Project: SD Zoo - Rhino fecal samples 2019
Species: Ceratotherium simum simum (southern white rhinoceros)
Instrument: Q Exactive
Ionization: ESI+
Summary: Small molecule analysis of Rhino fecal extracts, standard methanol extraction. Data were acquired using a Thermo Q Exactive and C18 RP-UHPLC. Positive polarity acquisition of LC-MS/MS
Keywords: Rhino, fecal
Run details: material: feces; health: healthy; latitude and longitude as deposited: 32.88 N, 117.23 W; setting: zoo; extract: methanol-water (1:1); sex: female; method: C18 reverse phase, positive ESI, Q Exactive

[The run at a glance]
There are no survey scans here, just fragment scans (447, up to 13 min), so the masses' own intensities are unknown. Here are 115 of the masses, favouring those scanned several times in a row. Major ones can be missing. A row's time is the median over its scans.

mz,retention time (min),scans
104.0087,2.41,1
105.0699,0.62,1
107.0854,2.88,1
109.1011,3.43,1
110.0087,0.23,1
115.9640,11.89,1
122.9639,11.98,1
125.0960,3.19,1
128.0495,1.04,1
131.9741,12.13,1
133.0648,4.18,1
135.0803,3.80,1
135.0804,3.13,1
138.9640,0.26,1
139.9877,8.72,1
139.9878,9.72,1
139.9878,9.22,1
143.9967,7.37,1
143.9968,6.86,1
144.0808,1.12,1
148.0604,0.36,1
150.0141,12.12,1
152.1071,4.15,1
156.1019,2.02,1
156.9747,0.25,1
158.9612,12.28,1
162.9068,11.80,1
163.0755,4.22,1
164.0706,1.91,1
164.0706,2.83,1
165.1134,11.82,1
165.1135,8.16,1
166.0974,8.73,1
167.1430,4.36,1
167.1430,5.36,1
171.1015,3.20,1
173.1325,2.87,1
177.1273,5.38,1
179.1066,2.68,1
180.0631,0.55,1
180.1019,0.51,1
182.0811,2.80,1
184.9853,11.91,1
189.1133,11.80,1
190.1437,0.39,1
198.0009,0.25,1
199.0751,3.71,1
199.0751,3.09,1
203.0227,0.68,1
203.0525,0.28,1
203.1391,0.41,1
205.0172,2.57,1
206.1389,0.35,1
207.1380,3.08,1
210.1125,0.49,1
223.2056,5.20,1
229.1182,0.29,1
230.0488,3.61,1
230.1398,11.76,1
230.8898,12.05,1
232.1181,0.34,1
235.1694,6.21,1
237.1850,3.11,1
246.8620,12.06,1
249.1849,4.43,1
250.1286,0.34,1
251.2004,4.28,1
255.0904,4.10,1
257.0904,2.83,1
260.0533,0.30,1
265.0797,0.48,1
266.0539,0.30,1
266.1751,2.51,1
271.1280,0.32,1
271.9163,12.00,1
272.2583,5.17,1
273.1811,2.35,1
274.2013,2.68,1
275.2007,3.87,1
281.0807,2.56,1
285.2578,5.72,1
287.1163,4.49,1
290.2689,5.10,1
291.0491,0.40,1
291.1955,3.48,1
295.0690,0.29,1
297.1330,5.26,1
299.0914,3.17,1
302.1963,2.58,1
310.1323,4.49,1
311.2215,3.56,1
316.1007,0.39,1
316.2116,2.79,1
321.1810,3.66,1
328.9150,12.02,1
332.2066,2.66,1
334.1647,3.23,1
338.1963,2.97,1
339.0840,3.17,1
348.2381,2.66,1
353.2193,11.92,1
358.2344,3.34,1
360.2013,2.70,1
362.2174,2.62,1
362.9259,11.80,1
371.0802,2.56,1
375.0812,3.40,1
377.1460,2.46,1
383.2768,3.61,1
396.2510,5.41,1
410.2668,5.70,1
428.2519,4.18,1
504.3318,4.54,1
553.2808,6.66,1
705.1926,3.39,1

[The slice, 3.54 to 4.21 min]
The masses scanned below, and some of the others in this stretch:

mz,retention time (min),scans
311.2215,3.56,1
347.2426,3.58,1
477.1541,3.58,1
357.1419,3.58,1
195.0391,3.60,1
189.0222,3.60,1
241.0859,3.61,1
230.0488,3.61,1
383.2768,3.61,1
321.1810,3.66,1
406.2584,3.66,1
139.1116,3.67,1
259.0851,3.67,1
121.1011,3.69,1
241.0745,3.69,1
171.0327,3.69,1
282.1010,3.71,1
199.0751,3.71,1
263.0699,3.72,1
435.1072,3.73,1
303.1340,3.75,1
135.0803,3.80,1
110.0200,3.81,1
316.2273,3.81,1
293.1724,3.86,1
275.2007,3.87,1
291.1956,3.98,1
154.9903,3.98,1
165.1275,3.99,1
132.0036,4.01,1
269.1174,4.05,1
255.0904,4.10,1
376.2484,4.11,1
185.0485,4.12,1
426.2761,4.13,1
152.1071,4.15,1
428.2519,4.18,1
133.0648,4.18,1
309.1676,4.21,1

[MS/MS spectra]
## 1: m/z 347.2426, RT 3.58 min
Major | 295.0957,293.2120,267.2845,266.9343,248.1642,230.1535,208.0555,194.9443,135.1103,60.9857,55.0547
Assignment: Best ion formula, uncertain: C18H35O6+. A better scan would help confirm this.

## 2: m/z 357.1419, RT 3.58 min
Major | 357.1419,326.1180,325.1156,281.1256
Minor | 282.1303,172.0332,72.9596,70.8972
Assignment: Likely formula C17H22N2O5 ([M+Na]+, ion C17H22N2NaO5+).
Fragment ions:
- m/z 281.1256 C15H18N2NaO2+ (C2H4O3 lost)
- m/z 325.1156 C16H18N2NaO4+ (CH4O lost)
- m/z 357.1419 precursor

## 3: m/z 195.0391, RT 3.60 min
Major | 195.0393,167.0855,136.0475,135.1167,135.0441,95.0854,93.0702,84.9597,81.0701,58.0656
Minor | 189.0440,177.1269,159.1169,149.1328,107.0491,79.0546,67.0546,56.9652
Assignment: Unassigned.

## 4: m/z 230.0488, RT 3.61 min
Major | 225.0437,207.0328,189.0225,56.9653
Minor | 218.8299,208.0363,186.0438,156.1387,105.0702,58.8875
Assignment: Likely siloxane background ion.

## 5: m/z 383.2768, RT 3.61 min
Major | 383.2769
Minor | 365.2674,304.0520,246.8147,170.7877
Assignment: Best ion formula, uncertain: C20H40NaO5+.
Fragment ions:
- m/z 365.2674 C20H38NaO4+ (H2O lost)
- m/z 383.2769 precursor

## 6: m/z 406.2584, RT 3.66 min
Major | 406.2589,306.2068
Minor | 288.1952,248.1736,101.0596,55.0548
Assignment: Best ion formula, uncertain: C23H36NO5+. A better scan would help confirm this.
Fragment ions:
- m/z 55.0548 C4H7+
- m/z 101.0596 C5H9O2+
- m/z 288.1952 C18H26NO2+
- m/z 306.2068 C18H28NO3+
- m/z 406.2589 precursor

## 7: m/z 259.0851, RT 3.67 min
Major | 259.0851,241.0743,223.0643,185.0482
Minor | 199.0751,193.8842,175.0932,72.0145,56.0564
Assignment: Likely metal adduct ion.

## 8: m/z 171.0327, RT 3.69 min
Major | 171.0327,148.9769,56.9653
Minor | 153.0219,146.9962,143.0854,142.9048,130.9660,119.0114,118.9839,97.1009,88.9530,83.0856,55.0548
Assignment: Unknown.

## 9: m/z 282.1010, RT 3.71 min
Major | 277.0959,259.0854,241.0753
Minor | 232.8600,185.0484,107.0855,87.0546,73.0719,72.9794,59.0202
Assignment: Likely metal adduct ion.

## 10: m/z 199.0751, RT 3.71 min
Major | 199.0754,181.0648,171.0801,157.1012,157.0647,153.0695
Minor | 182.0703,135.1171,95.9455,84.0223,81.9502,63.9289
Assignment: Likely formula C13H10O2 ([M+H]+, ion C13H11O2+). A better scan would help confirm this.
Fragment ions:
- m/z 153.0695 C12H9+ (CH2O2 lost)
- m/z 157.0647 C11H9O+ (C2H2O lost)
- m/z 171.0801 C12H11O+ (CO lost)
- m/z 181.0648 C13H9O+ (H2O lost)
- m/z 199.0754 precursor
Ranked candidates for C13H10O2 [M+H]+:
- 3-(2-Furanyl)-2-phenyl-2-propenal, O=CC(=Cc1ccco1)c1ccccc1: 23%
- 3,4-Dihydroxyfluorene, Oc1ccc2c(c1O)-c1ccccc1C2: 7%
- 1,2-Dihydroxyfluorene, Oc1ccc2c(c1O)Cc1ccccc1-2: 5%
- none of these: 65%

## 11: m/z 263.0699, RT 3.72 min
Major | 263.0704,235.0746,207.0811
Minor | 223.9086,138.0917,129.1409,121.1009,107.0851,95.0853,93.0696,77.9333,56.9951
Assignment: Best ion formula, uncertain: C17H11O3+. A better scan would help confirm this.

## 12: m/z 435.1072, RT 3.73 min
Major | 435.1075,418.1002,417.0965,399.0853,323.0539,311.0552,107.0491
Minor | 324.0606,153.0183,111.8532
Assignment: Likely formula C24H18O8 ([M+H]+, ion C24H19O8+).
Fragment ions:
- m/z 107.0491 C7H7O+
- m/z 153.0183 C7H5O4+
- m/z 311.0552 C17H11O6+
- m/z 417.0965 C24H17O7+ (H2O lost)
- m/z 435.1075 precursor

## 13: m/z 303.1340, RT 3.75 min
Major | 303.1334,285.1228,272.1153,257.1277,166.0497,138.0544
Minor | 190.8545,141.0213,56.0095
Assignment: Likely formula C16H18N2O4 ([M+H]+, ion C16H19N2O4+).
Fragment ions:
- m/z 138.0544 C7H8NO2+
- m/z 166.0497 C8H8NO3+
- m/z 257.1277 C15H17N2O2+ (CH2O2 lost)
- m/z 272.1153 C15H16N2O3+•
- m/z 285.1228 C16H17N2O3+ (H2O lost)
- m/z 303.1334 precursor

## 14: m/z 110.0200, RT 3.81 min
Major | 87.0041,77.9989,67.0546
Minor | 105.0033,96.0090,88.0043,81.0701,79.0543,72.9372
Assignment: Likely inorganic or metal-containing ion. A better scan would help confirm this.

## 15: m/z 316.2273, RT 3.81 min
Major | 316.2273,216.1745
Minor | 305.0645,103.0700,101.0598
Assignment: Likely formula C20H29NO2 ([M+H]+, ion C20H30NO2+).
Fragment ions:
- m/z 101.0598 C5H9O2+
- m/z 216.1745 C15H22N+
- m/z 316.2273 precursor

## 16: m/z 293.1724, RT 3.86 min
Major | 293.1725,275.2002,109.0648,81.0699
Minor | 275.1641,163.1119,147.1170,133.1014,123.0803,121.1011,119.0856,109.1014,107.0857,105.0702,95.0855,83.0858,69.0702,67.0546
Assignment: Likely formula C15H26O4 ([M+Na]+, ion C15H26NaO4+).
Fragment ions:
- m/z 67.0546 C5H7+
- m/z 69.0702 C5H9+
- m/z 81.0699 C6H9+
- m/z 83.0858 C6H11+
- m/z 95.0855 C7H11+
- m/z 105.0702 C8H9+
- m/z 107.0857 C8H11+
- m/z 109.0648 C7H9O+
- m/z 109.1014 C8H13+
- m/z 119.0856 C9H11+
- m/z 121.1011 C9H13+
- m/z 123.0803 C8H11O+
- m/z 133.1014 C10H13+
- m/z 147.1170 C11H15+
- m/z 163.1119 C11H15O+
- m/z 293.1725 precursor

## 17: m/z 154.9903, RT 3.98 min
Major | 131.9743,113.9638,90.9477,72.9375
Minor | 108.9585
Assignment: Likely inorganic or metal-containing ion.

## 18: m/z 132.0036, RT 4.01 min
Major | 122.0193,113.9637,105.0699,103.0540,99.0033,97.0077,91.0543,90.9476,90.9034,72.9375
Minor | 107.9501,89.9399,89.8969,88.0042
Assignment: Unknown.

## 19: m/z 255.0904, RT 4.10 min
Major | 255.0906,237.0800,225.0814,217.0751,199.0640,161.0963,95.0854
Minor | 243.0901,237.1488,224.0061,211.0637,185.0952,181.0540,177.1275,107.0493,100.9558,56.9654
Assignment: Mass differences fit H2O to 237.0800. By mass alone: 107.0493 C7H7O+, 95.0854 C7H11+.

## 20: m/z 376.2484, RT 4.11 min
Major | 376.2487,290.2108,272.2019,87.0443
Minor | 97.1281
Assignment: Best ion formula, uncertain: C22H34NO4+.
Fragment ions:
- m/z 87.0443 C4H7O2+
- m/z 272.2019 C18H26NO+
- m/z 290.2108 C18H28NO2+ (C4H6O2 lost)
- m/z 376.2487 precursor

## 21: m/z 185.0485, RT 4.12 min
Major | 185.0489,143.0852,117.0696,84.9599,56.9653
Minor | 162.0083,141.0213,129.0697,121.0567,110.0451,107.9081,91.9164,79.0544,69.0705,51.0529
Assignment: By mass alone: 79.0544 C6H7+.

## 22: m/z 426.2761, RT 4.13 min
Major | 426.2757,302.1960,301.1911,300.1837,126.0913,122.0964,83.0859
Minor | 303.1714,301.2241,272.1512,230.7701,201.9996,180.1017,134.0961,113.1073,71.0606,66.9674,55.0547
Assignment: Best ion formula, uncertain: C25H36N3O3+.
Fragment ions:
- m/z 55.0547 C4H7+
- m/z 83.0859 C6H11+
- m/z 122.0964 C8H12N+
- m/z 126.0913 C7H12NO+
- m/z 134.0961 C9H12N+
- m/z 180.1017 C10H14NO2+
- m/z 300.1837 C18H24N2O2+•
- m/z 301.1911 C18H25N2O2+
- m/z 303.1714 C17H23N2O3+
- m/z 426.2757 precursor

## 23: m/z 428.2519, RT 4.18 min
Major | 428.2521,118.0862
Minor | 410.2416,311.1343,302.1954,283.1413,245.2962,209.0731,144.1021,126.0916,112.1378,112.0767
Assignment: Mass differences fit H2O to 410.2416. By mass alone: 144.1021 C7H14NO2+, 126.0916 C7H12NO+, 118.0862 C5H12NO2+.

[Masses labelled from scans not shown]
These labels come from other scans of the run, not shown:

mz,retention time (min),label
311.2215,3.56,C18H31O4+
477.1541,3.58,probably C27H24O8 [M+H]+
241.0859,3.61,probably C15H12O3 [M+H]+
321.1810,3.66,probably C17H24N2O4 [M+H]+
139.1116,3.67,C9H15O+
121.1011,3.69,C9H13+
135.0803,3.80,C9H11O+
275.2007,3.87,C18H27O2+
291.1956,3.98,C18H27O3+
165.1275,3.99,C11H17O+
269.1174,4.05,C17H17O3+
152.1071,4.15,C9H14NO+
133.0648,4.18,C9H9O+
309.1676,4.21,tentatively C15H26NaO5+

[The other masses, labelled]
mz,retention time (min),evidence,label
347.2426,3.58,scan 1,tentatively C18H35O6+
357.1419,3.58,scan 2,probably C17H22N2O5 [M+Na]+
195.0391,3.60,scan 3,no label
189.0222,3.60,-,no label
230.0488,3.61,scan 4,probably a siloxane background ion
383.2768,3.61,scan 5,tentatively C20H40NaO5+
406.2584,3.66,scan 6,tentatively C23H36NO5+
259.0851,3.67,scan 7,probably a metal adduct ion
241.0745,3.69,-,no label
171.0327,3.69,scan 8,no label
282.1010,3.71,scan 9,probably a metal adduct ion
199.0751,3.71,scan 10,probably C13H10O2 [M+H]+
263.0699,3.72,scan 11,tentatively C17H11O3+
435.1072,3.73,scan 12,probably C24H18O8 [M+H]+
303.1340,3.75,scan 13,probably C16H18N2O4 [M+H]+
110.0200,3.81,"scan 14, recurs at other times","probably an inorganic or metal-containing ion (perhaps background, or a peak's tail)"
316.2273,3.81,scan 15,probably C20H29NO2 [M+H]+
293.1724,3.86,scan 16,probably C15H26O4 [M+Na]+
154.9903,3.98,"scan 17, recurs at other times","probably an inorganic or metal-containing ion (perhaps background, or a peak's tail)"
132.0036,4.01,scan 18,no label
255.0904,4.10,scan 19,no label
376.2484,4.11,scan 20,tentatively C22H34NO4+
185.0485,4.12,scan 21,no label
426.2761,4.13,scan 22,tentatively C25H36N3O3+
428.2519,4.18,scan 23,no label